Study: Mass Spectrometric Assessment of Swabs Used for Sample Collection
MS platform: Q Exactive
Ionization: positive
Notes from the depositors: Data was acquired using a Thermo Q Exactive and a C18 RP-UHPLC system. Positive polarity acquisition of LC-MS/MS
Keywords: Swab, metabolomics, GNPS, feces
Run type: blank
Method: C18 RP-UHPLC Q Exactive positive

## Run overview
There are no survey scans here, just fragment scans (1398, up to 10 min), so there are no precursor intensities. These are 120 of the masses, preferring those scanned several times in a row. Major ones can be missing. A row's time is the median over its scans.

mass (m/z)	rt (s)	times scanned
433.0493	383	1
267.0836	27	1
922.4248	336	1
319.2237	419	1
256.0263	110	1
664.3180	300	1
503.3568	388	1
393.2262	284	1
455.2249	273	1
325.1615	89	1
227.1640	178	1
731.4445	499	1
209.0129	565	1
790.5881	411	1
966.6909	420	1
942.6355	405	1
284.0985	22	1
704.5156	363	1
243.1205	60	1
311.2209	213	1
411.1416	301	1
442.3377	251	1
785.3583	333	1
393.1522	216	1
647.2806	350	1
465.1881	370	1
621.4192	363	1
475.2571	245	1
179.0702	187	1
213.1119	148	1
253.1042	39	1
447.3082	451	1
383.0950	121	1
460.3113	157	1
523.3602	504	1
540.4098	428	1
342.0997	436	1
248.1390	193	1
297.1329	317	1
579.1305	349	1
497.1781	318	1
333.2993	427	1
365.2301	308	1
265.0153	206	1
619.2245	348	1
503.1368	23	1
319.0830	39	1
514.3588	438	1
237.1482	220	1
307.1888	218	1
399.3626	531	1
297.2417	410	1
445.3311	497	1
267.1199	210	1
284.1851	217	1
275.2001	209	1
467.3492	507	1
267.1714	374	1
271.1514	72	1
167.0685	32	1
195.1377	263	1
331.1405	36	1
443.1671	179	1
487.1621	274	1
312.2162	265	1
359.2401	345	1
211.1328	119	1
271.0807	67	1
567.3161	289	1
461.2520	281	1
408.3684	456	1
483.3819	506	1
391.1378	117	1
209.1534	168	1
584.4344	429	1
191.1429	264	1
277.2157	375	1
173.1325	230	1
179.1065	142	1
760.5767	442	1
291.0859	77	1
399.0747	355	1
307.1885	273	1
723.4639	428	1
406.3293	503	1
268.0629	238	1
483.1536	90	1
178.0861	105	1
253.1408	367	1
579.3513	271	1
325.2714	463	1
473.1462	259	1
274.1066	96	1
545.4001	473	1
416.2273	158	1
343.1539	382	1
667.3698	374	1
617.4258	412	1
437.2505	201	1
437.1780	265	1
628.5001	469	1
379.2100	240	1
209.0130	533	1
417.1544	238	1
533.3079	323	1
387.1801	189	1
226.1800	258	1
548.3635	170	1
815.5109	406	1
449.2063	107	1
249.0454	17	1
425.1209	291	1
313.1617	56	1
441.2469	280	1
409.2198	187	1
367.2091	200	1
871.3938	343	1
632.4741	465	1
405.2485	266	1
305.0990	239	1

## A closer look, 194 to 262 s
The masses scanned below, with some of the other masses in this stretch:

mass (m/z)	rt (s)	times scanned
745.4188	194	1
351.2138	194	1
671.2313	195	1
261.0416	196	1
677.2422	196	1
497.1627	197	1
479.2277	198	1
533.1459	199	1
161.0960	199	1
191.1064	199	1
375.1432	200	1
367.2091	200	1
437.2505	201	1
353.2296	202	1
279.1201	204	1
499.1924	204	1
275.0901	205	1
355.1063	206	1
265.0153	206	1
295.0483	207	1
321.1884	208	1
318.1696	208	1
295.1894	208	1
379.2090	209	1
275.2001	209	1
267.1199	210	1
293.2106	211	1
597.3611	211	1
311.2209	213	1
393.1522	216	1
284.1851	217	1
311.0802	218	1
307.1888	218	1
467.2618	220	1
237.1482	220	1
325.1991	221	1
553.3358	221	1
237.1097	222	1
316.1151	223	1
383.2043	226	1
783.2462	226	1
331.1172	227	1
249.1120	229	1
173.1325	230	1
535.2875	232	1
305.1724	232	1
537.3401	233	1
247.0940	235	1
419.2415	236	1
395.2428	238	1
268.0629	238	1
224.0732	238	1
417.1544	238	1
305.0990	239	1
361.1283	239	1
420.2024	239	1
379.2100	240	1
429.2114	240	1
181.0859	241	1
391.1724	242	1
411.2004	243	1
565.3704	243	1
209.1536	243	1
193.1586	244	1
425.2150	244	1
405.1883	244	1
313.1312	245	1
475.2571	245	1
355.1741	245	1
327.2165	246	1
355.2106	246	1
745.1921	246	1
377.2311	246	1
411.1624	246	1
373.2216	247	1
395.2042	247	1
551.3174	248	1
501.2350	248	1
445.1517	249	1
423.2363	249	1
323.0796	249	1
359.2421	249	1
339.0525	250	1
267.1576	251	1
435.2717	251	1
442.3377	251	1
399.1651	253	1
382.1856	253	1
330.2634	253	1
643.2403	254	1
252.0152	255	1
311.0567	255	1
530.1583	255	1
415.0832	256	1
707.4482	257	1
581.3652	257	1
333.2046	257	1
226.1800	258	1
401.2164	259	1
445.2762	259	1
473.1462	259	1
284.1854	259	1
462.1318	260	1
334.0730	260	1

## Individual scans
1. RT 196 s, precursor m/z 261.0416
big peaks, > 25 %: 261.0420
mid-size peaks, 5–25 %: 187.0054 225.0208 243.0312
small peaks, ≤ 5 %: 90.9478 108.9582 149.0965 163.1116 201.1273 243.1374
Probably not a sample metabolite as such: iron adduct ion, FeC9H17O5+. (p = 0.73)

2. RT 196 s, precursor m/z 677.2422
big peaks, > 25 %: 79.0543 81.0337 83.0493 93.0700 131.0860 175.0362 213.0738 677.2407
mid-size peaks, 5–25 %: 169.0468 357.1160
Likely formula C31H42O15 ([M+Na]+, ion C31H42NaO15+). (p = 0.76).
Fragment ions: 677.2407 C31H42NaO15+ precursor | 357.1160 C14H22NaO9+ | 213.0738 C8H14NaO5+ | 175.0362 C8H8NaO3+ | 169.0468 C6H10NaO4+ | 131.0860 C10H11+ | 93.0700 C7H9+ | 83.0493 C5H7O+ | 81.0337 C5H5O+ | 79.0543 C6H7+

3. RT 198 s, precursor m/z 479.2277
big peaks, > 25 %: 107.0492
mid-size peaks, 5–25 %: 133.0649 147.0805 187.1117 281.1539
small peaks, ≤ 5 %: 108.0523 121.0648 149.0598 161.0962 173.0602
[M+H]+ of C25H34O9; a weak lead is OCC1OC(OC(CCc2ccc(O)cc2)CC(O)CCc2ccc(O)cc2)C(O)C(O)C1O or something close to it. (p = 0.51).
Ranked candidates for C25H34O9 [M+H]+: 19% OCC1OC(OC(CCc2ccc(O)cc2)CC(O)CCc2ccc(O)cc2)C(O)C(O)C1O | 81% none of these
Fragment ions: 281.1539 C19H21O2+ | 187.1117 C13H15O+ | 173.0602 C11H9O2+ | 161.0962 C11H13O+ | 149.0598 C9H9O2+ | 147.0805 C10H11O+ | 133.0649 C9H9O+ | 121.0648 C8H9O+ | 107.0492 C7H7O+

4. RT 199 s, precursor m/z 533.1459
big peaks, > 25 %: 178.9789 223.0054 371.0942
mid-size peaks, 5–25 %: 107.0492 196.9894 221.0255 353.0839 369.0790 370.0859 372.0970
Neutral losses: C6H10O5 to 371.0942, C6H12O6 to 353.0839. By mass alone: 107.0492 C7H7O+. No confident formula. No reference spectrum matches.

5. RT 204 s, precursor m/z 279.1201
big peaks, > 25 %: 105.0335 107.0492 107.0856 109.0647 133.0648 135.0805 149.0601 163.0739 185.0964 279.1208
Likely formula C13H20O5 ([M+Na]+, ion C13H20NaO5+). (p = 0.76).
Fragment ions: 279.1208 C13H20NaO5+ precursor | 185.0964 C13H13O+ | 163.0739 C8H12NaO2+ | 149.0601 C9H9O2+ | 135.0805 C9H11O+ | 133.0648 C9H9O+ | 109.0647 C7H9O+ | 107.0856 C8H11+ | 107.0492 C7H7O+ | 105.0335 C7H5O+

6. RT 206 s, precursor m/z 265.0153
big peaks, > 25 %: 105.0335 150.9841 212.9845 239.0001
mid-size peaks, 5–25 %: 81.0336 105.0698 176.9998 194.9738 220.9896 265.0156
Probably not a sample metabolite as such: iron adduct ion, FeC11H13O4+. (p = 0.84)

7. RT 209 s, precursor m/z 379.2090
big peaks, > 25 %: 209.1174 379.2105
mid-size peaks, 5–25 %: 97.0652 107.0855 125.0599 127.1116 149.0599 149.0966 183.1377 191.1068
Ion formula probably C19H32NaO6+. This ion alone may not settle the call. (p = 0.89).
Fragment ions: 379.2105 C19H32NaO6+ precursor | 209.1174 C12H17O3+ | 191.1068 C12H15O2+ | 183.1377 C11H19O2+ | 149.0966 C10H13O+ | 149.0599 C9H9O2+ | 127.1116 C8H15O+ | 125.0599 C7H9O2+ | 107.0855 C8H11+ | 97.0652 C6H9O+

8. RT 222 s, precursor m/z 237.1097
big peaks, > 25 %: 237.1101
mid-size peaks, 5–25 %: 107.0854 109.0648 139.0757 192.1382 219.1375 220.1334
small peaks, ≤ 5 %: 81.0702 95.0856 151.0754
Composition C11H18NaO4+; not identified further. This ion alone may not settle the call. (p = 0.97).
Fragment ions: 237.1101 C11H18NaO4+ precursor | 151.0754 C9H11O2+ | 139.0757 C8H11O2+ (loss of C3H7NaO2) | 109.0648 C7H9O+ | 107.0854 C8H11+ | 95.0856 C7H11+ | 81.0702 C6H9+

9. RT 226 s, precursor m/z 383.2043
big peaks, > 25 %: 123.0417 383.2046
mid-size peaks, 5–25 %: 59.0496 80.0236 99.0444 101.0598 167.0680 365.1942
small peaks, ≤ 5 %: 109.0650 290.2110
By mass alone: 101.0598 C5H9O2+, 99.0444 C5H7O2+, 59.0496 C3H7O+. Candidate ion formulas, none certain: C18H32NaO7+ 0.11. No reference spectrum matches.

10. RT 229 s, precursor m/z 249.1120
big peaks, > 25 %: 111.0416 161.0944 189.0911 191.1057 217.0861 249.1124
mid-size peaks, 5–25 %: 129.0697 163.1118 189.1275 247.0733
Ion formula probably C14H17O4+. (p = 0.83).
Ranked candidates for C14H16O4 [M+H]+: 14% COC(=O)C1C=CCC2C(=O)C=C(C)C(=O)C12C | 86% none of these
Fragment ions: 249.1124 C14H17O4+ precursor | 217.0861 C13H13O3+ (loss of CH4O) | 189.0911 C12H13O2+ (loss of C2H4O2) | 163.1118 C11H15O+ (loss of C3H2O3) | 129.0697 C10H9+

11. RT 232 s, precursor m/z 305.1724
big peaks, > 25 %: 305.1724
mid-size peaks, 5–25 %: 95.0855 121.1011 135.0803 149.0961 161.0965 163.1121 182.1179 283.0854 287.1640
By mass alone: 163.1121 C11H15O+, 149.0961 C10H13O+, 135.0803 C9H11O+, 121.1011 C9H13+, 95.0855 C7H11+. No confident formula. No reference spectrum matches.

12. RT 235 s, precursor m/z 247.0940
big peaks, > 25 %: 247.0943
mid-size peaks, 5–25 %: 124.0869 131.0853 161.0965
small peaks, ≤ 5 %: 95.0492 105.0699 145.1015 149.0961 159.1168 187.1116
Ion formula probably C12H16NaO4+. A better scan would help confirm this. (p = 0.76).
Fragment ions: 247.0943 C12H16NaO4+ precursor | 161.0965 C11H13O+ (loss of CH3NaO3) | 149.0961 C10H13O+ (loss of C2H3NaO3) | 145.1015 C11H13+ | 131.0853 C10H11+ | 105.0699 C8H9+ | 95.0492 C6H7O+

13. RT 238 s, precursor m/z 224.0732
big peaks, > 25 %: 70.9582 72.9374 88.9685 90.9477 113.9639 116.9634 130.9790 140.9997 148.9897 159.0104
Probably not a sample metabolite as such: iron adduct ion, FeC10H18NO+. (p = 0.87)

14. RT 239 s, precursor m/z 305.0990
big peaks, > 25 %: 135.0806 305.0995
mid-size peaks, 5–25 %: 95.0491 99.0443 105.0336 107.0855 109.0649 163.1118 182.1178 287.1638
By mass alone: 163.1118 C11H15O+, 135.0806 C9H11O+, 109.0649 C7H9O+, 107.0855 C8H11+, 99.0443 C5H7O2+, 95.0491 C6H7O+. Candidate ion formulas, none certain: C12H21N2O3S2+ 0.14. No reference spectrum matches.

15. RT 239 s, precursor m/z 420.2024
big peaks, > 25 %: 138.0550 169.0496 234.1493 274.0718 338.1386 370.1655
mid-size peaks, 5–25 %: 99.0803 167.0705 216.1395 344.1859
By mass alone: 138.0550 C7H8NO2+, 99.0803 C6H11O+. No confident formula. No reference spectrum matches.

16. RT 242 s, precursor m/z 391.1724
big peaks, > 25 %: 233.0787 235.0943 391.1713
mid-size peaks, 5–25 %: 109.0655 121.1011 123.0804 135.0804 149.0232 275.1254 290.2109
Ion formula probably C19H28NaO7+. (p = 0.81).
Fragment ions: 391.1713 C19H28NaO7+ precursor | 275.1254 C14H20NaO4+ | 235.0943 C11H16NaO4+ | 233.0787 C11H14NaO4+ | 149.0232 C8H5O3+ | 135.0804 C9H11O+ | 123.0804 C8H11O+ | 121.1011 C9H13+ | 109.0655 C7H9O+

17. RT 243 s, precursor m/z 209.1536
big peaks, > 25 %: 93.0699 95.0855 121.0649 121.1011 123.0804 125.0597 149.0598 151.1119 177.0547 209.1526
Likely formula C13H20O2 ([M+H]+, ion C13H21O2+). (p = 0.91).
Fragment ions: 209.1526 C13H21O2+ precursor | 151.1119 C10H15O+ (loss of C3H6O) | 125.0597 C7H9O2+ (loss of C6H12) | 123.0804 C8H11O+ (loss of C5H10O) | 121.1011 C9H13+ (loss of C4H8O2) | 121.0649 C8H9O+ (loss of C5H12O) | 95.0855 C7H11+ | 93.0699 C7H9+

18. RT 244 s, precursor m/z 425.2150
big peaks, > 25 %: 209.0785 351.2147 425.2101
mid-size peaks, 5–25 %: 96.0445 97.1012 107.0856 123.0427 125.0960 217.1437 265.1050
Neutral losses: C2H2O3 to 351.2147. By mass alone: 125.0960 C8H13O+, 107.0856 C8H11+, 97.1012 C7H13+, 96.0445 C5H6NO+. No confident formula. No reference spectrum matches.

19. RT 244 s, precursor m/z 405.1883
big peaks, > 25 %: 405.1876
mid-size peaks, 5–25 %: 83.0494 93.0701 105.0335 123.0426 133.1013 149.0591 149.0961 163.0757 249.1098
By mass alone: 149.0961 C10H13O+, 133.1013 C10H13+, 93.0701 C7H9+, 83.0494 C5H7O+. No confident formula. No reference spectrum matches.

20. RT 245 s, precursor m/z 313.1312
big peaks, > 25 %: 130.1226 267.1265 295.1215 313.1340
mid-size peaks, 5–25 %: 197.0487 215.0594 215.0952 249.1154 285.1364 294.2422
Neutral losses: H2O to 295.1215, CO to 285.1364, CH2O2 to 267.1265, CH2O2 + H2O to 249.1154. By mass alone: 130.1226 C7H16NO+. Candidate ion formulas, none certain: C15H22ClN2O3+ 0.15. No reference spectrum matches.

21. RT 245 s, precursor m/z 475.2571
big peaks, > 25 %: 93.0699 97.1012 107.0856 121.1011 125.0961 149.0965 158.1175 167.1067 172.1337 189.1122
By mass alone: 172.1337 C9H18NO2+, 158.1175 C8H16NO2+, 149.0965 C10H13O+, 125.0961 C8H13O+, 121.1011 C9H13+, 107.0856 C8H11+, 97.1012 C7H13+, 93.0699 C7H9+. No confident formula. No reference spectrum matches.

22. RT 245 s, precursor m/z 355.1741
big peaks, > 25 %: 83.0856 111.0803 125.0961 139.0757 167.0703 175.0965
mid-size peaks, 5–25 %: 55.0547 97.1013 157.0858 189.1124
Candidate ion formulas, none certain: C18H27O7+ 0.75. The first would be C18H26O7 as [M+H]+. Assuming C18H27O7+: fragment formulas: 189.1124 C9H17O4+, 175.0965 C8H15O4+, 167.0703 C9H11O3+, 157.0858 C8H13O3+, 139.0757 C8H11O2+, 125.0961 C8H13O+, 111.0803 C7H11O+, 97.1013 C7H13+, 83.0856 C6H11+, 55.0547 C4H7+. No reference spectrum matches.

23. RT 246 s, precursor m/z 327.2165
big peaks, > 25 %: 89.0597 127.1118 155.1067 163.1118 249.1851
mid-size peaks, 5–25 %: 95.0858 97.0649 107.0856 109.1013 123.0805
Likely formula C18H30O5 ([M+H]+, ion C18H31O5+). (p = 0.84).
Fragment ions: 249.1851 C16H25O2+ (loss of C2H6O3) | 163.1118 C11H15O+ | 155.1067 C9H15O2+ | 127.1118 C8H15O+ | 123.0805 C8H11O+ | 109.1013 C8H13+ | 107.0856 C8H11+ | 97.0649 C6H9O+ | 95.0858 C7H11+

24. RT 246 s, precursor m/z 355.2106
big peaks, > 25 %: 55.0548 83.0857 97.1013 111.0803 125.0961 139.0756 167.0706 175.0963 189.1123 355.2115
Ion formula probably C19H31O6+. (p = 0.88).
Fragment ions: 355.2115 C19H31O6+ precursor | 189.1123 C9H17O4+ | 175.0963 C8H15O4+ | 167.0706 C9H11O3+ | 139.0756 C8H11O2+ | 125.0961 C8H13O+ | 111.0803 C7H11O+ | 97.1013 C7H13+ | 83.0857 C6H11+ | 55.0548 C4H7+

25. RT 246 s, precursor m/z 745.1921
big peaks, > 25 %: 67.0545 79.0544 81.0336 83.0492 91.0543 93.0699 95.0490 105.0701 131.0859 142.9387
By mass alone: 131.0859 C10H11+, 105.0701 C8H9+, 95.0490 C6H7O+, 93.0699 C7H9+, 91.0543 C7H7+, 83.0492 C5H7O+, 81.0336 C5H5O+, 79.0544 C6H7+, 67.0545 C5H7+. Candidate ion formulas, none certain: C30H37N2O20+ 0.27; C42H33O13+ 0.21; C33H38NaO18+ 0.15. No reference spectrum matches.

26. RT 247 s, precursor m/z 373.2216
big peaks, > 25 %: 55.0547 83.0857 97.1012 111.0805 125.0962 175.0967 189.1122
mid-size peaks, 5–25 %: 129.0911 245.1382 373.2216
Ion formula probably C19H33O7+. (p = 0.88).
Fragment ions: 373.2216 C19H33O7+ precursor | 245.1382 C12H21O5+ | 189.1122 C9H17O4+ | 175.0967 C8H15O4+ | 129.0911 C7H13O2+ | 125.0962 C8H13O+ | 111.0805 C7H11O+ | 97.1012 C7H13+ | 83.0857 C6H11+ | 55.0547 C4H7+

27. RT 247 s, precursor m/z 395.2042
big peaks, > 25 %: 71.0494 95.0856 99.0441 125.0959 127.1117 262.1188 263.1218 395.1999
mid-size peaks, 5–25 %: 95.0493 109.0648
By mass alone: 127.1117 C8H15O+, 125.0959 C8H13O+, 109.0648 C7H9O+, 99.0441 C5H7O2+, 95.0856 C7H11+, 95.0493 C6H7O+, 71.0494 C4H7O+. Candidate ion formulas, none certain: C19H32NaO7+ 0.26. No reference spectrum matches.

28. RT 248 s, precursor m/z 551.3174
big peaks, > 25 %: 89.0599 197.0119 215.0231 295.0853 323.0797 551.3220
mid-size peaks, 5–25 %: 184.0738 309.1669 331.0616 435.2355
By mass alone: 89.0599 C4H9O2+. No confident formula. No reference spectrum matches.

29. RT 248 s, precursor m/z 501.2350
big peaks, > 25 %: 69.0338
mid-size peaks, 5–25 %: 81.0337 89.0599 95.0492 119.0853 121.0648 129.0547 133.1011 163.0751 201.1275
By mass alone: 133.1011 C10H13+, 129.0547 C6H9O3+, 121.0648 C8H9O+, 119.0853 C9H11+, 95.0492 C6H7O+, 89.0599 C4H9O2+, 81.0337 C5H5O+, 69.0338 C4H5O+. Candidate ion formulas, none certain: C23H38N2O8P+ 0.18. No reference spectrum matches.

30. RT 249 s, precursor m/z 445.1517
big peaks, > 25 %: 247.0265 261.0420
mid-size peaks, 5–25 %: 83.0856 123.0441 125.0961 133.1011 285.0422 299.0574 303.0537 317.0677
By mass alone: 133.1011 C10H13+, 125.0961 C8H13O+, 123.0441 C7H7O2+, 83.0856 C6H11+. Candidate ion formulas, none certain: C20H29O9S+ 0.25. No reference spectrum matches.

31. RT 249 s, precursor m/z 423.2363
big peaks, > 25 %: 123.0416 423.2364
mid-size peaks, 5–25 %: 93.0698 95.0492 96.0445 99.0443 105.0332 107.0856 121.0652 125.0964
Ion formula probably C23H35O7+. This ion alone may not settle the call. (p = 0.52).
Fragment ions: 423.2364 C23H35O7+ precursor | 125.0964 C8H13O+ | 121.0652 C8H9O+ | 107.0856 C8H11+ | 105.0332 C7H5O+ | 99.0443 C5H7O2+ | 95.0492 C6H7O+ | 93.0698 C7H9+

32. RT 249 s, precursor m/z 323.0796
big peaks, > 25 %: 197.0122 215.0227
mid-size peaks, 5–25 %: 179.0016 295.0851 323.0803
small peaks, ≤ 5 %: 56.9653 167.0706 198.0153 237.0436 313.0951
Likely metal adduct ion. (p = 0.71)

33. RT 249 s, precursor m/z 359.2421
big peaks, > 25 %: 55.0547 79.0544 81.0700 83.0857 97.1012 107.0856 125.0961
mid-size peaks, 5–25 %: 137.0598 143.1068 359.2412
Ion formula probably C19H35O6+. This ion alone may not settle the call. (p = 0.68).
Fragment ions: 359.2412 C19H35O6+ precursor | 143.1068 C8H15O2+ | 137.0598 C8H9O2+ | 125.0961 C8H13O+ | 107.0856 C8H11+ | 97.1012 C7H13+ | 83.0857 C6H11+ | 81.0700 C6H9+ | 79.0544 C6H7+ | 55.0547 C4H7+

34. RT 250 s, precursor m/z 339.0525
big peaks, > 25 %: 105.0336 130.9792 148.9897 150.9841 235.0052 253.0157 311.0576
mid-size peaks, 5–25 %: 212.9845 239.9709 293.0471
Probably not a sample metabolite as such: iron adduct ion, FeC14H19O6+. (p = 0.56)

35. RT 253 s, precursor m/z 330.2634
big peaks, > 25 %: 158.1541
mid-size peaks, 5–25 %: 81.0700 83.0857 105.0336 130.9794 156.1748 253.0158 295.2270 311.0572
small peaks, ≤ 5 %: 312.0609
Likely formula C18H35NO4 ([M+H]+, ion C18H36NO4+). (p = 0.74).
Fragment ions: 295.2270 C18H31O3+ (loss of H2O + NH3) | 158.1541 C9H20NO+ | 156.1748 C10H22N+ | 105.0336 C7H5O+ | 83.0857 C6H11+ | 81.0700 C6H9+

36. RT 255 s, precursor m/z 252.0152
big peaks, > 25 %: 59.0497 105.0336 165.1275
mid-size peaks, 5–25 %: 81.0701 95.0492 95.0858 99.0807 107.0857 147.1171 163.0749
No confident formula. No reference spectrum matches.

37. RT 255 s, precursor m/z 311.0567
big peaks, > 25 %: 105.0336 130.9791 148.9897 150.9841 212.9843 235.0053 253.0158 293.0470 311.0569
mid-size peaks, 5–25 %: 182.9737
Neutral losses: H2O to 293.0470. No confident formula. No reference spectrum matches.

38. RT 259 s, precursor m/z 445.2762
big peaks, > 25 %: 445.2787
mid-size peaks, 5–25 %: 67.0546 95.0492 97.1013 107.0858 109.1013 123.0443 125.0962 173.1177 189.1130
By mass alone: 173.1177 C9H17O3+, 125.0962 C8H13O+, 123.0443 C7H7O2+, 109.1013 C8H13+, 107.0858 C8H11+, 97.1013 C7H13+, 95.0492 C6H7O+, 67.0546 C5H7+. No confident formula. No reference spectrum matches.

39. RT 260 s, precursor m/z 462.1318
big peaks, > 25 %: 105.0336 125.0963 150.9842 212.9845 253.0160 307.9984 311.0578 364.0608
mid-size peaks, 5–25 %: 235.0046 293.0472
Candidate ion formulas, none certain: C21H24N3O7S+ 0.57. The first would be C21H23N3O7S as [M+H]+. Assuming C21H24N3O7S+: peaks explained: 364.0608 C15H14N3O6S+, 311.0578 C14H15O6S+, 293.0472 C14H13O5S+, 212.9845 C8H5O5S+, 125.0963 C8H13O+, 105.0336 C7H5O+. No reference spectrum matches.

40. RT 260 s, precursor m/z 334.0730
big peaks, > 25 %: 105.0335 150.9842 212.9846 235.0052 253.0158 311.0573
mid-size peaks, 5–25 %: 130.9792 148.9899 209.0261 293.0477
Probably not a sample metabolite as such: iron adduct ion, FeC15H20NO4+. (p = 0.58)

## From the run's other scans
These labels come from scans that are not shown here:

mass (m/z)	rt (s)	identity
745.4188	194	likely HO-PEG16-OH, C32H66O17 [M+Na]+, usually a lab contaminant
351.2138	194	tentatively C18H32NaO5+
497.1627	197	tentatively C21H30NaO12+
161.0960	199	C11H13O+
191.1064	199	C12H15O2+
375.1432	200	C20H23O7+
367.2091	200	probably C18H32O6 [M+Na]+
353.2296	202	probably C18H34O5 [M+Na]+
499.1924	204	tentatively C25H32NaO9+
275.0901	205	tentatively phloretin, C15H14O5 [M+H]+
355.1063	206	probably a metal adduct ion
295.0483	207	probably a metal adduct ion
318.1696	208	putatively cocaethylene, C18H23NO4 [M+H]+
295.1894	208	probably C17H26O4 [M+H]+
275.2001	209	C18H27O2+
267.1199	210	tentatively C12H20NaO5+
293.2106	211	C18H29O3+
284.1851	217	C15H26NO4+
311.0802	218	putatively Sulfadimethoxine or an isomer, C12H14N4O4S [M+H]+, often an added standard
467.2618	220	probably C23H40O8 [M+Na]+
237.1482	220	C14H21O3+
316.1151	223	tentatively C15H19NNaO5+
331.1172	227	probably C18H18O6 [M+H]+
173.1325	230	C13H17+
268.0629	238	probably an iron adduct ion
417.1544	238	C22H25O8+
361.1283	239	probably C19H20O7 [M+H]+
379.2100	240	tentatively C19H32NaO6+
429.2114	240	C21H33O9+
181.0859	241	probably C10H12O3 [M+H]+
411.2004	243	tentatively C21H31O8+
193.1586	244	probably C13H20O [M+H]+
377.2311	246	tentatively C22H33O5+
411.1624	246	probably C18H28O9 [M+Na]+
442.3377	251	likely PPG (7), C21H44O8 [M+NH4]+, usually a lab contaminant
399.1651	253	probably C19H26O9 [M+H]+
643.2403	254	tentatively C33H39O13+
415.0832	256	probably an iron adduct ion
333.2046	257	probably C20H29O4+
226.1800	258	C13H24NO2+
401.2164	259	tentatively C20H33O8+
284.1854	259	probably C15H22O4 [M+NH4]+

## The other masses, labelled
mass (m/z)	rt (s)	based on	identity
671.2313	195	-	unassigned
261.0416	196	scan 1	probably an iron adduct ion
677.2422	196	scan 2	probably C31H42O15 [M+Na]+
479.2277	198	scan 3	tentatively OCC1OC(OC(CCc2ccc(O)cc2)CC(O)CCc2ccc(O)cc2)C(O)C(O)C1O or an isomer, C25H34O9 [M+H]+
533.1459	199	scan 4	unassigned
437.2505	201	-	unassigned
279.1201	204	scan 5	probably C13H20O5 [M+Na]+
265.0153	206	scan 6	probably an iron adduct ion
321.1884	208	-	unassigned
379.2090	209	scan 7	tentatively C19H32NaO6+
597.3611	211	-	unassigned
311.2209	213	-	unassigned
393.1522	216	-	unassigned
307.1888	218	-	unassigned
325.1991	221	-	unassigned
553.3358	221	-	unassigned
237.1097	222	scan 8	probably C11H18NaO4+
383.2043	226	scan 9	unassigned
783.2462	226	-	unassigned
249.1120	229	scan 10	tentatively C14H17O4+
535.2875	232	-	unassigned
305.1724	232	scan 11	unassigned
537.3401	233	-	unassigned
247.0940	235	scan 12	tentatively C12H16NaO4+
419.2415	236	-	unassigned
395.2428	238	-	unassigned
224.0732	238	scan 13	probably an iron adduct ion
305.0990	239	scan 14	unassigned
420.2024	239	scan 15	unassigned
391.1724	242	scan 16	tentatively C19H28NaO7+
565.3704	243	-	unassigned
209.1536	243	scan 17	probably C13H20O2 [M+H]+
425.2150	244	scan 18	unassigned
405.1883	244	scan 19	unassigned
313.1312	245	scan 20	unassigned
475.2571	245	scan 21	unassigned
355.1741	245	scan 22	unassigned
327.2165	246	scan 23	probably C18H30O5 [M+H]+
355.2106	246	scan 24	tentatively C19H31O6+
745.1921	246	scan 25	unassigned
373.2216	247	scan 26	tentatively C19H33O7+
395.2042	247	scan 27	unassigned
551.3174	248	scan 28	unassigned
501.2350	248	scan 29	unassigned
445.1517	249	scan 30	unassigned
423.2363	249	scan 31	tentatively C23H35O7+
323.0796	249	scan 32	probably a metal adduct ion
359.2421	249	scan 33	tentatively C19H35O6+
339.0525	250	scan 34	probably an iron adduct ion
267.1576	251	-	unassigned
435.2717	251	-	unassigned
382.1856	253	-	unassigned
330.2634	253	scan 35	probably C18H35NO4 [M+H]+
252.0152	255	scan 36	unassigned
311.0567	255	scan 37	unassigned
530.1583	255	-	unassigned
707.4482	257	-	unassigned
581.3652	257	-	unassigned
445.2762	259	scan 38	unassigned
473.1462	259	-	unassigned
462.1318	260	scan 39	unassigned
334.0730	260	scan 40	probably an iron adduct ion